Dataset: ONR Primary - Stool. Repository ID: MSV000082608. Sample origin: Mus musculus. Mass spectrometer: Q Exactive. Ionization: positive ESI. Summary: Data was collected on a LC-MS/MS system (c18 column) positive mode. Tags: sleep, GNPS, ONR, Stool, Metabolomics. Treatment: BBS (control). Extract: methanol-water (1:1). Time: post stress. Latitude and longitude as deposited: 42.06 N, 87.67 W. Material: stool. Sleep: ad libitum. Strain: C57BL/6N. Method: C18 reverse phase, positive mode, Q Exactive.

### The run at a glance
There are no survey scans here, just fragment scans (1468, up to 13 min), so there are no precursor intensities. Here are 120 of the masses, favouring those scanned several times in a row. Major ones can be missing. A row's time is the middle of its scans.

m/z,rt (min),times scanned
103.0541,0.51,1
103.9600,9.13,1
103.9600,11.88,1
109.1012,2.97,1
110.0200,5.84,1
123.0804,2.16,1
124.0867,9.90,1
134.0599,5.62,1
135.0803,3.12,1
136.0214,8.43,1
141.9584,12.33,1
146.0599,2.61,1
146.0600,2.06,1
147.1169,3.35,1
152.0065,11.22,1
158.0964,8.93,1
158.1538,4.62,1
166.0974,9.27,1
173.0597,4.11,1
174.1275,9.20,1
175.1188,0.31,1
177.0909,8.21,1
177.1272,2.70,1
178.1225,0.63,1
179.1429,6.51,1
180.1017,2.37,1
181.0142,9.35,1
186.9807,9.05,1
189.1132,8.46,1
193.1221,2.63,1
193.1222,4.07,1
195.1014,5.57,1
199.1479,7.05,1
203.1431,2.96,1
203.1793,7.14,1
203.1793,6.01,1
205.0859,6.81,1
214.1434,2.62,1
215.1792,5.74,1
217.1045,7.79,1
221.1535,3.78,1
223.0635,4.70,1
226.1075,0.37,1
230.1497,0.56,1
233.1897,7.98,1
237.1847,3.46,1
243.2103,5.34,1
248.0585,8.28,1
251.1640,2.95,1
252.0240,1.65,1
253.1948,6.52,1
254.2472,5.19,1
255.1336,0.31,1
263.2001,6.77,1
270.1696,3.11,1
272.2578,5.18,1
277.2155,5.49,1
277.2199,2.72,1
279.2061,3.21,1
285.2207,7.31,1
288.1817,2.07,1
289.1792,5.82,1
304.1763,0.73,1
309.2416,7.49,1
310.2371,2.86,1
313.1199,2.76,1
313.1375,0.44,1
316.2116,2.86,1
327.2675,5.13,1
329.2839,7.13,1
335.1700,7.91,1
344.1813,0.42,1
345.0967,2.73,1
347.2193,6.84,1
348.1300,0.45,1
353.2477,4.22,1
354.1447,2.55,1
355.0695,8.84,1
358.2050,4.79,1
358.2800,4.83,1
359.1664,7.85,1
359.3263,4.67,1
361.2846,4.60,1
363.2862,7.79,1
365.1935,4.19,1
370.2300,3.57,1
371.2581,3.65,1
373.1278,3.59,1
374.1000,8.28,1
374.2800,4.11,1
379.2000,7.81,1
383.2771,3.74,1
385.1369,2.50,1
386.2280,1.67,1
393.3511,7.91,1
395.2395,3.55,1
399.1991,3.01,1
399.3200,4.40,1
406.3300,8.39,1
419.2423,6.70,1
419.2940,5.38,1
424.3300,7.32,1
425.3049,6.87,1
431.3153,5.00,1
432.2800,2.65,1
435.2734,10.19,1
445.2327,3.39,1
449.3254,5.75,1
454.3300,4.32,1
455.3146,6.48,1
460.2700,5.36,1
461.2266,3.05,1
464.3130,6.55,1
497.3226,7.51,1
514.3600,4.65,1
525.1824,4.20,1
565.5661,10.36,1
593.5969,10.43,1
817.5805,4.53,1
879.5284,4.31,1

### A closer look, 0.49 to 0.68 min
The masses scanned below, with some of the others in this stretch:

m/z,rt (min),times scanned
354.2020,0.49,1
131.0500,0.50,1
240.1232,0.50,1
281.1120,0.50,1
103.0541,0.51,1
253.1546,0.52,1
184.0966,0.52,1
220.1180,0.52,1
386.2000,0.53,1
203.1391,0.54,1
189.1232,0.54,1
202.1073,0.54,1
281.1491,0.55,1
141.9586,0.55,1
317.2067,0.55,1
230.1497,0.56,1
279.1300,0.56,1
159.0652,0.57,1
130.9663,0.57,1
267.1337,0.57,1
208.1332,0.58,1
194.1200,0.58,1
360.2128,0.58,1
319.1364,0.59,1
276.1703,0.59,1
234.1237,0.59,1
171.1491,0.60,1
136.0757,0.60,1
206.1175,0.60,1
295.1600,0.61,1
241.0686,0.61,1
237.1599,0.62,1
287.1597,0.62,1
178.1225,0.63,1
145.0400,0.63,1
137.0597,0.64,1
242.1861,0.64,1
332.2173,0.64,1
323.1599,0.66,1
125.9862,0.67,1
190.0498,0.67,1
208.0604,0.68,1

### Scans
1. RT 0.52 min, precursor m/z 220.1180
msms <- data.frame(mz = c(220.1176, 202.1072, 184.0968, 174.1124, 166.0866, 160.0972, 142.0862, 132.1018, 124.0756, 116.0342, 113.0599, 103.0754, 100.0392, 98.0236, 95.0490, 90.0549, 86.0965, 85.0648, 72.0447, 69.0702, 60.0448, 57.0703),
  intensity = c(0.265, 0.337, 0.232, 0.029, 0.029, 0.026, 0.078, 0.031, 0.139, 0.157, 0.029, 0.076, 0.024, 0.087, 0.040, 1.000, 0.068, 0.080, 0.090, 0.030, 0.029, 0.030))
Neutral formula C9H17NO5 ([M+H]+); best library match pantothenic acid, SMILES CC(C)(CO)C(O)C(=O)NCCC(=O)O. (Organooxygen compounds).
Fragment ions: 220.1176 = C9H18NO5+ (precursor) | 202.1072 = C9H16NO4+ | 184.0968 = C9H14NO3+ | 174.1124 = C8H16NO3+ | 166.0866 = C9H12NO2+ | 160.0972 = C7H14NO3+ (*CNC(=O)C(O)C(C)(C)CO) | 142.0862 = C7H12NO2+ | 124.0756 = C7H10NO+ | 116.0342 = C4H6NO3+ (*C(=O)NCCC(=O)O) | 113.0599 = C6H9O2+ | 103.0754 = C5H11O2+ (*C(O)C(C)(C)CO) | 100.0392 = C4H6NO2+ | 98.0236 = C4H4NO2+ | 95.0490 = C6H7O+ | 90.0549 = C3H8NO2+ | 86.0965 = C5H12N+ | 85.0648 = C5H9O+ | 72.0447 = C3H6NO+ | 69.0702 = C5H9+ | 57.0703 = C4H9+

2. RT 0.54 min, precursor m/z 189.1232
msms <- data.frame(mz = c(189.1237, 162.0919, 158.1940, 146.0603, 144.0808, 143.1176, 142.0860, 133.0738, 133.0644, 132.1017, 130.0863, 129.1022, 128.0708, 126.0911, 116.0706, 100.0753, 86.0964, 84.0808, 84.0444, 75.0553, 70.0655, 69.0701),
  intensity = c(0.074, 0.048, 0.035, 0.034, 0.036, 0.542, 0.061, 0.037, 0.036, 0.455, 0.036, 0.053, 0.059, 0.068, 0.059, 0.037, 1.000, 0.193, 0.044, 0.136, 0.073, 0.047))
C8H16N2O3, [M+H]+: Gly-Ile or an isomer (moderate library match). CCC(C)C(N=C(O)CN)C(=O)O Could also be Gly-Leu (CC(C)CC(NC(=O)CN)C(=O)O). (Carboxylic acids and derivatives).
Fragment ions: 189.1237 = C8H17N2O3+ (precursor) | 143.1176 = C7H15N2O+ | 132.1017 = C6H14NO2+ | 86.0964 = C5H12N+ | 75.0553 = C2H7N2O+ | 69.0701 = C5H9+

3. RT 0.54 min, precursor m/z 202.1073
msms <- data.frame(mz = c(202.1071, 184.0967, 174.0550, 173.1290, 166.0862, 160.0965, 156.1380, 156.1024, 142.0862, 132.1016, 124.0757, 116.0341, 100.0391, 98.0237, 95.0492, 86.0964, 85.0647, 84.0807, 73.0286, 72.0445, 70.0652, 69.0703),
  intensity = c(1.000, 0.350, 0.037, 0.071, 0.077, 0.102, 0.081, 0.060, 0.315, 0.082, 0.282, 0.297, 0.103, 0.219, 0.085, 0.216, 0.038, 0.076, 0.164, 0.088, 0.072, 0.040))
Elutes with scan 1, and the two masses fit one molecule, C9H17NO5, as [M+H]+ there and [M+H-H2O]+ here. The ion is then C9H16NO4+.
Fragment ions: 202.1071 = C9H16NO4+ (precursor) | 184.0967 = C9H14NO3+ | 166.0862 = C9H12NO2+ | 160.0965 = C7H14NO3+ | 156.1024 = C8H14NO2+ | 142.0862 = C7H12NO2+ | 132.1016 = C6H14NO2+ | 124.0757 = C7H10NO+ | 116.0341 = C4H6NO3+ | 100.0391 = C4H6NO2+ | 98.0237 = C4H4NO2+ | 95.0492 = C6H7O+ | 86.0964 = C5H12N+ | 85.0647 = C5H9O+ | 84.0807 = C5H10N+ | 73.0286 = C3H5O2+ | 72.0445 = C3H6NO+ | 70.0652 = C4H8N+ | 69.0703 = C5H9+

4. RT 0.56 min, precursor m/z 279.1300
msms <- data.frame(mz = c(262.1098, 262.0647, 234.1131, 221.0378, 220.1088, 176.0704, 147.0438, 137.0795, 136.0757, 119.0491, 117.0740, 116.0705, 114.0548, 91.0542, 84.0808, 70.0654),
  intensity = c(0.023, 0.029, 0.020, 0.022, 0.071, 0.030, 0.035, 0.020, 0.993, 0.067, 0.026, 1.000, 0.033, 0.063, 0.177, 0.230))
Fragments with one fitting formula: 136.0757 C8H10NO+, 116.0705 C5H10NO2+, 91.0542 C7H7+, 84.0808 C5H10N+, 70.0654 C4H8N+. Ranked ion formulas (unconfirmed): C9H19N4O6+, score 0.13. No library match.

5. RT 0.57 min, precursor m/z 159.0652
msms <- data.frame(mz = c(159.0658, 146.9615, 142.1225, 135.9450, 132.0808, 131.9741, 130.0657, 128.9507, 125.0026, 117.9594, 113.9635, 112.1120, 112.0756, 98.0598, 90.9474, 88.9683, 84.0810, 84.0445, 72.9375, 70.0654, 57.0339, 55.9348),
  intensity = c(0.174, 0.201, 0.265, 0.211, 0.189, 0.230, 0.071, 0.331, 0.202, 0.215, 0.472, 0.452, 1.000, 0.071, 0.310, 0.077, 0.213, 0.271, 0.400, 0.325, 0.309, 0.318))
Fragments with one fitting formula: 98.0598 C5H8NO+, 84.0445 C4H6NO+, 57.0339 C3H5O+. No confident formula. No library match.

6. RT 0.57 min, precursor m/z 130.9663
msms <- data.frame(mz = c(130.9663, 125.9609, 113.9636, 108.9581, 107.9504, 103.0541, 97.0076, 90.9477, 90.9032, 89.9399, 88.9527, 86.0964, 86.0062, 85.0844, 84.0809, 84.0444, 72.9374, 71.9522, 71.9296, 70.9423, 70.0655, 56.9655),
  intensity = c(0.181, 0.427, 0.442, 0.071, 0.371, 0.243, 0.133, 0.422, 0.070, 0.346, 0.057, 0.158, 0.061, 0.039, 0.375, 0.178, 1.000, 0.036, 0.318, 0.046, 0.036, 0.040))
Likely inorganic or metal-containing ion. (p = 0.80)

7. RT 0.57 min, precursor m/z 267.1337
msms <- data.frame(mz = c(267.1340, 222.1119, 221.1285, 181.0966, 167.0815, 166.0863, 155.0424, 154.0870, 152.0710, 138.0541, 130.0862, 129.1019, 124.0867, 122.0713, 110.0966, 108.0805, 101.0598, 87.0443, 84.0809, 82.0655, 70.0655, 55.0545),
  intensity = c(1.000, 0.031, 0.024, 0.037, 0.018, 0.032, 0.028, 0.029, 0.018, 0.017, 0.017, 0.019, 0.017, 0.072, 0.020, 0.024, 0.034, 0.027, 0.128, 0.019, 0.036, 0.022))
Likely formula C13H18N2O4 ([M+H]+, ion C13H19N2O4+). (p = 0.77).
Fragment ions: 267.1340 = C13H19N2O4+ (precursor) | 222.1119 = C12H16NO3+ | 221.1285 = C12H17N2O2+ | 181.0966 = C9H13N2O2+ | 167.0815 = C8H11N2O2+ | 166.0863 = C9H12NO2+ | 154.0870 = C8H12NO2+ | 152.0710 = C8H10NO2+ | 138.0541 = C7H8NO2+ | 130.0862 = C6H12NO2+ | 129.1019 = C6H13N2O+ | 110.0966 = C7H12N+ | 108.0805 = C7H10N+ | 101.0598 = C5H9O2+ | 87.0443 = C4H7O2+ | 84.0809 = C5H10N+ | 82.0655 = C5H8N+ | 70.0655 = C4H8N+ | 55.0545 = C4H7+

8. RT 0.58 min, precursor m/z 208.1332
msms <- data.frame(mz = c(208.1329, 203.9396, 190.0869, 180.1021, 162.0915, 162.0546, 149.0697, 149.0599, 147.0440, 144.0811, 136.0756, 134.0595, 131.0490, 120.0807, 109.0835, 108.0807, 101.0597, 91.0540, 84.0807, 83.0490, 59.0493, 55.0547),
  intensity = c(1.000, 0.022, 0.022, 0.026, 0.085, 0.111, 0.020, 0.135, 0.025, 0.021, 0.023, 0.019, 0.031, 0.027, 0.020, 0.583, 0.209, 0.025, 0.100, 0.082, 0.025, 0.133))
Ion formula C12H18NO2+; adduct and structure open. (p = 1.00).
Fragment ions: 208.1329 = C12H18NO2+ (precursor) | 180.1021 = C10H14NO2+ | 162.0915 = C10H12NO+ | 149.0599 = C9H9O2+ | 131.0490 = C9H7O+ | 120.0807 = C8H10N+ | 108.0807 = C7H10N+ | 101.0597 = C5H9O2+ | 91.0540 = C7H7+ | 84.0807 = C5H10N+ | 83.0490 = C5H7O+ | 59.0493 = C3H7O+ | 55.0547 = C4H7+

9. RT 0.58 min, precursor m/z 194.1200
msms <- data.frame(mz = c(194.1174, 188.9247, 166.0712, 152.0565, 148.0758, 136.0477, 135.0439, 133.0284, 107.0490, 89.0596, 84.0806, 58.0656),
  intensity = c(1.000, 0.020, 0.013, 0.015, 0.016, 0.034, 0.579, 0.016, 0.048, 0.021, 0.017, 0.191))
Likely formula C11H15NO2 ([M+H]+, ion C11H16NO2+). (p = 0.88).
Fragment ions: 194.1174 = C11H16NO2+ (precursor) | 135.0439 = C8H7O2+ | 107.0490 = C7H7O+ | 58.0656 = C3H8N+
Ranked candidates for C11H15NO2 [M+H]+: Butyl 4-aminobenzoate, CCCCOC(=O)c1ccc(N)cc1 0.29 | pentyl pyridine-4-carboxylate, CCCCCOC(=O)c1ccncc1 0.07 | other 0.64

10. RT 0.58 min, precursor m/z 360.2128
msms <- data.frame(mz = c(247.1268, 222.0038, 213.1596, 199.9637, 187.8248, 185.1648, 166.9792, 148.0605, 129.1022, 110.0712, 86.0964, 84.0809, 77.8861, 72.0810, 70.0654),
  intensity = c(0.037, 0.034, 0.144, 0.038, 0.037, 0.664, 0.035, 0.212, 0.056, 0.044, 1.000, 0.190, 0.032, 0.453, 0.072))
Likely formula C16H29N3O6 ([M+H]+, ion C16H30N3O6+). (p = 0.96). Likely class: Polypeptides.
Fragment ions: 213.1596 = C11H21N2O2+ | 185.1648 = C10H21N2O+ | 148.0605 = C5H10NO4+ | 129.1022 = C6H13N2O+ | 110.0712 = C5H8N3+ | 86.0964 = C5H12N+ | 84.0809 = C5H10N+ | 72.0810 = C4H10N+ | 70.0654 = C4H8N+
Ranked candidates for C16H29N3O6 [M+H]+: Ile-Val-Glu, CCC(C)C(N)C(=O)NC(C(=O)NC(CCC(=O)O)C(=O)O)C(C)C 0.48 | Leu-Val-Glu, CC(C)CC(N)C(=O)NC(C(=O)NC(CCC(=O)O)C(=O)O)C(C)C 0.06 | Val-Ile-Glu, CCC(C)C(NC(=O)C(N)C(C)C)C(=O)NC(CCC(=O)O)C(=O)O 0.04 | other 0.42

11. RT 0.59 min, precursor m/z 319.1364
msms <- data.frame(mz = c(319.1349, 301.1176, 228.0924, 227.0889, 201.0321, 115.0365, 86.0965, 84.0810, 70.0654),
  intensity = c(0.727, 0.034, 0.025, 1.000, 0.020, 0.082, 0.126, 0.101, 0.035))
Fragments with one fitting formula: 86.0965 C5H12N+, 84.0810 C5H10N+. No confident formula. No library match.

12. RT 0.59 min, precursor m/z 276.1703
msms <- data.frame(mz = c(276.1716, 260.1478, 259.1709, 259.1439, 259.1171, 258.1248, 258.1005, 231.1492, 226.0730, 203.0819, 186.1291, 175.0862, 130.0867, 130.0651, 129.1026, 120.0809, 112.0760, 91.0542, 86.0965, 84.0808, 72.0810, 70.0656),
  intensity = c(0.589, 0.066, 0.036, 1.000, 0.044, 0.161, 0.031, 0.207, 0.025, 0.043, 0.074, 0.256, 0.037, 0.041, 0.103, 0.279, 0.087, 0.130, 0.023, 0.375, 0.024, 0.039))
Ion formula C15H22N3O2+; adduct and structure open. (p = 1.00). Likely class: Carboxylic acids and derivatives.
Fragment ions: 276.1716 = C15H22N3O2+ (precursor) | 259.1439 = C15H19N2O2+ | 231.1492 = C14H19N2O+ | 203.0819 = C11H11N2O2+ | 175.0862 = C10H11N2O+ | 130.0651 = C9H8N+ | 129.1026 = C6H13N2O+ | 120.0809 = C8H10N+ | 112.0760 = C6H10NO+ | 91.0542 = C7H7+ | 84.0808 = C5H10N+
Ranked candidates for C15H21N3O2 [M+H]+: 3-(4-aminobutyl)-6-benzylpiperazine-2,5-dione, NCCCCC1NC(=O)C(Cc2ccccc2)NC1=O 0.41 | other 0.59

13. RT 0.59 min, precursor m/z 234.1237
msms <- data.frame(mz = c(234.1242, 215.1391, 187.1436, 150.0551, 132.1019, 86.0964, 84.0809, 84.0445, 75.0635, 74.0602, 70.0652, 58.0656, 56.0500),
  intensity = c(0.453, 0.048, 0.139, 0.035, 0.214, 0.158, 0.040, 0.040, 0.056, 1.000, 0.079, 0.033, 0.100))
Best ion formula, uncertain: C12H16N3O2+. The call may need more than this one scan. (p = 0.71).
Fragment ions: 234.1242 = C12H16N3O2+ (precursor) | 86.0964 = C5H12N+ | 74.0602 = C3H8NO+ | 70.0652 = C4H8N+ | 56.0500 = C3H6N+

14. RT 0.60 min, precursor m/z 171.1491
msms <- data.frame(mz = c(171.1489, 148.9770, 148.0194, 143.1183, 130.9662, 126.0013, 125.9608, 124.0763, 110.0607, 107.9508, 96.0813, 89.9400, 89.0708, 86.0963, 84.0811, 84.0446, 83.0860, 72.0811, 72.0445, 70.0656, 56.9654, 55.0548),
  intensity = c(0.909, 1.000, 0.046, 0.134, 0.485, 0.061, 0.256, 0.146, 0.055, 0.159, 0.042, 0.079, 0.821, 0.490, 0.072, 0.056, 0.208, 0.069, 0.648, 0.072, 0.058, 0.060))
Best ion formula, uncertain: C9H19N2O+. (p = 0.86).
Fragment ions: 171.1489 = C9H19N2O+ (precursor) | 143.1183 = C7H15N2O+ | 96.0813 = C6H10N+ | 89.0708 = C3H9N2O+ | 86.0963 = C5H12N+ | 84.0811 = C5H10N+ | 84.0446 = C4H6NO+ | 83.0860 = C6H11+ | 72.0811 = C4H10N+ | 72.0445 = C3H6NO+ | 70.0656 = C4H8N+ | 55.0548 = C4H7+

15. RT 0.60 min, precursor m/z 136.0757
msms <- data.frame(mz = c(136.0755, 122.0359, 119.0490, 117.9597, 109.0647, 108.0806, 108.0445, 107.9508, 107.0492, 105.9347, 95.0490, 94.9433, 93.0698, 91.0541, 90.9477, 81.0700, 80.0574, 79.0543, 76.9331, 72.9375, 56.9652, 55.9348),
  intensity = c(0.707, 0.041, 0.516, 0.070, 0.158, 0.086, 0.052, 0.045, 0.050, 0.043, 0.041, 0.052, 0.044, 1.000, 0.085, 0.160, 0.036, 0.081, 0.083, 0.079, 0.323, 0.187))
Ion formula C8H10NO+; adduct and structure open. (p = 1.00).
Fragment ions: 136.0755 = C8H10NO+ (precursor) | 119.0490 = C8H7O+ | 109.0647 = C7H9O+ | 108.0806 = C7H10N+ | 108.0445 = C6H6NO+ | 107.0492 = C7H7O+ | 95.0490 = C6H7O+ | 93.0698 = C7H9+ | 91.0541 = C7H7+ | 81.0700 = C6H9+ | 79.0543 = C6H7+

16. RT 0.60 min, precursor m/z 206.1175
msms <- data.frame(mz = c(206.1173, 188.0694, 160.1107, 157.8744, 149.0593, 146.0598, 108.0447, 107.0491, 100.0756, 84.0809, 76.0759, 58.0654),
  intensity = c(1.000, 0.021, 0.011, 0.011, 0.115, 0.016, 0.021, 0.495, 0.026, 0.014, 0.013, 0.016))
Ion formula C12H16NO2+; adduct and structure open. (p = 0.99).
Fragment ions: 206.1173 = C12H16NO2+ (precursor) | 149.0593 = C9H9O2+ | 108.0447 = C6H6NO+ | 107.0491 = C7H7O+ | 100.0756 = C5H10NO+

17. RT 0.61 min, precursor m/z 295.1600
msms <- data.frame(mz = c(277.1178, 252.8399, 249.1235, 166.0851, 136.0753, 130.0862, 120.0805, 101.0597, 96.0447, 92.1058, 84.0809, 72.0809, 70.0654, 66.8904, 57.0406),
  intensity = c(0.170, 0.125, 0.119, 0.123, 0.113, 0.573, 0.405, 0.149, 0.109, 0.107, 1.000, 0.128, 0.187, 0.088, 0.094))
Fragments with one fitting formula: 130.0862 C6H12NO2+, 120.0805 C8H10N+, 96.0447 C5H6NO+, 84.0809 C5H10N+, 72.0809 C4H10N+, 70.0654 C4H8N+. No confident formula. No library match.

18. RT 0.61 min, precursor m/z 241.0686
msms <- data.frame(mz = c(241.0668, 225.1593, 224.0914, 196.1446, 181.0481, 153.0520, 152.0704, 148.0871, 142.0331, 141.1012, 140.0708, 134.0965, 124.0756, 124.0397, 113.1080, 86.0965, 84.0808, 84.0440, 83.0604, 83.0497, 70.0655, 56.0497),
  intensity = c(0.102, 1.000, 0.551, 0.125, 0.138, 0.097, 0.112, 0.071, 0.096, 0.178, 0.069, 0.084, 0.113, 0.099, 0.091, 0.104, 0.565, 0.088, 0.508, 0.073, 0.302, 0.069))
Neutral losses: C2H4O2 to 181.0481. Fragments with one fitting formula: 124.0397 C6H6NO2+, 84.0440 C4H6NO+, 83.0604 C4H7N2+, 83.0497 C5H7O+, 70.0655 C4H8N+, 56.0497 C3H6N+. No confident formula. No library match.

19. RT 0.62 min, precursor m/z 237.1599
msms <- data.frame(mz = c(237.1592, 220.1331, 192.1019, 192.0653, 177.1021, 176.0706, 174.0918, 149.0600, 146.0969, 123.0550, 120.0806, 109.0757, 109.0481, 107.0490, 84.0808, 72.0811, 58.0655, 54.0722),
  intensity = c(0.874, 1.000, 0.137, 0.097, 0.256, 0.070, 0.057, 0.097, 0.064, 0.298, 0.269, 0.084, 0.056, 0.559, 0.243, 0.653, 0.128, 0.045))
Tentatively N-(4-aminobutyl)-3-(4-hydroxyphenyl)propanimidic acid, NCCCCNC(=O)CCc1ccc(O)cc1 (C13H20N2O2, [M+H]+). (p = 0.61).
Fragment ions: 237.1592 = C13H21N2O2+ (precursor) | 220.1331 = C13H18NO2+ | 192.1019 = C11H14NO2+ | 177.1021 = C10H13N2O+ | 174.0918 = C11H12NO+ | 149.0600 = C9H9O2+ | 146.0969 = C10H12N+ | 123.0550 = C6H7N2O+ | 120.0806 = C8H10N+ | 109.0757 = C6H9N2+ | 107.0490 = C7H7O+ | 84.0808 = C5H10N+ | 72.0811 = C4H10N+ | 58.0655 = C3H8N+
Ranked candidates for C13H20N2O2 [M+H]+: N-(4-aminobutyl)-3-(4-hydroxyphenyl)propanimidic acid, NCCCCNC(=O)CCc1ccc(O)cc1 0.61 | N-(4-aminobutyl)-3-(2-hydroxyphenyl)propanamide, NCCCCNC(=O)CCc1ccccc1O 0.04 | other 0.35

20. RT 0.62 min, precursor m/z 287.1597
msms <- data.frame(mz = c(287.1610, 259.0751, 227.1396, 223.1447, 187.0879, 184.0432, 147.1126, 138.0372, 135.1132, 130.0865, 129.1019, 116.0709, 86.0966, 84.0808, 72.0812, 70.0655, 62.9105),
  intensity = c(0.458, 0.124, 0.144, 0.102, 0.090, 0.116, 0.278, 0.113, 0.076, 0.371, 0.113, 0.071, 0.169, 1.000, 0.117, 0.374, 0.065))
Likely formula C13H22N2O5 ([M+H]+, ion C13H23N2O5+). (p = 0.84). Likely class: Carboxylic acids and derivatives.
Fragment ions: 287.1610 = C13H23N2O5+ (precursor) | 227.1396 = C11H19N2O3+ | 223.1447 = C12H19N2O2+ | 147.1126 = C6H15N2O2+ | 135.1132 = C5H15N2O2+ | 130.0865 = C6H12NO2+ | 129.1019 = C6H13N2O+ | 116.0709 = C5H10NO2+ | 86.0966 = C5H12N+ | 84.0808 = C5H10N+ | 72.0812 = C4H10N+ | 70.0655 = C4H8N+

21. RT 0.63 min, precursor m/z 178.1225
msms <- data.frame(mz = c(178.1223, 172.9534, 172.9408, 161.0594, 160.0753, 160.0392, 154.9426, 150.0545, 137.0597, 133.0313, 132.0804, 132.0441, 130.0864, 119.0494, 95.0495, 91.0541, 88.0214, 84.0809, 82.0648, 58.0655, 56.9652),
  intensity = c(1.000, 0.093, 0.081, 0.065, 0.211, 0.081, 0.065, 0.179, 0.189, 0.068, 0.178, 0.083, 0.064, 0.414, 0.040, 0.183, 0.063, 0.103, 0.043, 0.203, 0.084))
Likely formula C11H15NO ([M+H]+, ion C11H16NO+).

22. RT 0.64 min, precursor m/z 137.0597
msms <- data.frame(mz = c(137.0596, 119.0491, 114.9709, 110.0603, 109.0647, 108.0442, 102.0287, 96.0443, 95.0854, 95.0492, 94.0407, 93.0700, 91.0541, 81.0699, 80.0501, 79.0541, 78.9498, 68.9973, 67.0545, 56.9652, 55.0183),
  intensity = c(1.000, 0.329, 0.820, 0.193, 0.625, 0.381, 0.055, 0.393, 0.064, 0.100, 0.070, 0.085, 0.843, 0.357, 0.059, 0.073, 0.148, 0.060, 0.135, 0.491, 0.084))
Ion formula C8H9O2+; adduct and structure open. (p = 1.00).
Fragment ions: 137.0596 = C8H9O2+ (precursor) | 119.0491 = C8H7O+ | 109.0647 = C7H9O+ | 95.0492 = C6H7O+ | 93.0700 = C7H9+ | 91.0541 = C7H7+ | 81.0699 = C6H9+ | 79.0541 = C6H7+ | 68.9973 = C3HO2+ | 67.0545 = C5H7+ | 55.0183 = C3H3O+
Ranked candidates for C8H8O2 [M+H]+: Phenylacetic acid, O=C(O)Cc1ccccc1 0.13 | 5-[(E)-but-2-enylidene]furan-2-one, CC=CC=C1C=CC(=O)O1 0.03 | other 0.84

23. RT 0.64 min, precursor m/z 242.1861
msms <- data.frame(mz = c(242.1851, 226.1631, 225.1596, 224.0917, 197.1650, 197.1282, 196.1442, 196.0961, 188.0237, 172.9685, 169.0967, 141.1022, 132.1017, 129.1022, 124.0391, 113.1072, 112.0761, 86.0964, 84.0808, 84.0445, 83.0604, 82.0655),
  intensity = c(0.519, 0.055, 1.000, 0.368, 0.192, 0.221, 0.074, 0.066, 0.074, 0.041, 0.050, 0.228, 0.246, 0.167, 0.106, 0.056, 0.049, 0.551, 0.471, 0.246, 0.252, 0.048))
Best ion formula, uncertain: C12H24N3O2+. (p = 0.69).
Fragment ions: 242.1851 = C12H24N3O2+ (precursor) | 225.1596 = C12H21N2O2+ | 197.1650 = C11H21N2O+ | 197.1282 = C10H17N2O2+ | 196.1442 = C10H18N3O+ | 169.0967 = C8H13N2O2+ | 141.1022 = C7H13N2O+ | 132.1017 = C6H14NO2+ | 129.1022 = C6H13N2O+ | 124.0391 = C6H6NO2+ | 113.1072 = C6H13N2+ | 112.0761 = C6H10NO+ | 86.0964 = C5H12N+ | 84.0808 = C5H10N+ | 84.0445 = C4H6NO+ | 83.0604 = C4H7N2+ | 82.0655 = C5H8N+
Ranked candidates for C12H23N3O2 [M+H]+: 3-(4-aminobutyl)-6-(2-methylpropyl)piperazine-2,5-dione, CC(C)CC1NC(=O)C(CCCCN)NC1=O 0.28 | 3-(4-aminobutyl)-6-[(2S)-butan-2-yl]piperazine-2,5-dione, CCC(C)C1NC(=O)C(CCCCN)NC1=O (in silico) 0.04 | other 0.68

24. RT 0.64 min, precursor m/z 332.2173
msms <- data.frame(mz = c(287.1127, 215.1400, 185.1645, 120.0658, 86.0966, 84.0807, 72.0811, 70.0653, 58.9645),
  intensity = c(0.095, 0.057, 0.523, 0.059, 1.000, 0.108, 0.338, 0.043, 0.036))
Likely formula C15H29N3O5 ([M+H]+, ion C15H30N3O5+). (p = 0.96).
Fragment ions: 185.1645 = C10H21N2O+ | 120.0658 = C4H10NO3+ | 86.0966 = C5H12N+ | 84.0807 = C5H10N+ | 72.0811 = C4H10N+ | 70.0653 = C4H8N+
Ranked candidates for C15H29N3O5 [M+H]+: Leu-Val-Thr, CC(C)CC(N)C(=O)NC(C(=O)NC(C(=O)O)C(C)O)C(C)C 0.09 | Ile-Val-Thr, CCC(C)C(N)C(=O)NC(C(=O)NC(C(=O)O)C(C)O)C(C)C 0.03 | other 0.88

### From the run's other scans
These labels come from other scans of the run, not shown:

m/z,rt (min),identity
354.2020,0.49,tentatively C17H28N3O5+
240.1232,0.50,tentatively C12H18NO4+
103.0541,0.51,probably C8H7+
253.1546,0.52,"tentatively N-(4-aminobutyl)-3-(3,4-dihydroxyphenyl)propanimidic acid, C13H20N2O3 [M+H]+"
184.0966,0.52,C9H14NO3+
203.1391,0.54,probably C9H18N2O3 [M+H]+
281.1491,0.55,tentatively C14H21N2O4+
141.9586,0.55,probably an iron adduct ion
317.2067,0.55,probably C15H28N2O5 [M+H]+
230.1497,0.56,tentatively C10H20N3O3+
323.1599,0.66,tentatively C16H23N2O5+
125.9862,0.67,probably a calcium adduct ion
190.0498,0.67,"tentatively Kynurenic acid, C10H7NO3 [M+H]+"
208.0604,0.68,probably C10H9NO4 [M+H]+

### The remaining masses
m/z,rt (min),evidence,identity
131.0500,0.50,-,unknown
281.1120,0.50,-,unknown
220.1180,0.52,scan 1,"putatively pantothenic acid, C9H17NO5 [M+H]+"
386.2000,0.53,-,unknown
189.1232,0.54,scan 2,"tentatively Gly-Ile or an isomer, C8H16N2O3 [M+H]+"
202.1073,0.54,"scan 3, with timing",probably [M+H-H2O]+ of the molecule that gives 220.1180 (putatively pantothenic acid)
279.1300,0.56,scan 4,unknown
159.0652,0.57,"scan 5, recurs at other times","unknown (perhaps background, or a peak's tail)"
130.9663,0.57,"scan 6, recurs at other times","probably an inorganic or metal-containing ion (perhaps background, or a peak's tail)"
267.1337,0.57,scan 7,probably C13H18N2O4 [M+H]+
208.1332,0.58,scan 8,C12H18NO2+
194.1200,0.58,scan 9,probably C11H15NO2 [M+H]+
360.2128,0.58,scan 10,probably C16H29N3O6 [M+H]+
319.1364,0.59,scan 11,unknown
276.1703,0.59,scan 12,C15H22N3O2+
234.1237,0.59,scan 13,tentatively C12H16N3O2+
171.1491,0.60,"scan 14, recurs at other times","tentatively C9H19N2O+ (perhaps background, or a peak's tail)"
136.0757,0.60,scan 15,C8H10NO+
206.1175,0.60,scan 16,C12H16NO2+
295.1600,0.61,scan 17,unknown
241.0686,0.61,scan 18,unknown
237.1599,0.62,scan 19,"tentatively N-(4-aminobutyl)-3-(4-hydroxyphenyl)propanimidic acid, C13H20N2O2 [M+H]+"
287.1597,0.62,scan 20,probably C13H22N2O5 [M+H]+
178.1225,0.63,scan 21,probably C11H15NO [M+H]+
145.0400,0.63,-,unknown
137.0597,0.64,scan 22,C8H9O2+
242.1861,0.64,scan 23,tentatively C12H24N3O2+
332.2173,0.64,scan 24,probably C15H29N3O5 [M+H]+

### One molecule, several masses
- At 0.52 min, 2 masses probably come from one molecule, putatively pantothenic acid (C9H17NO5): 220.1180 [M+H]+ and 202.1073 [M+H-H2O]+.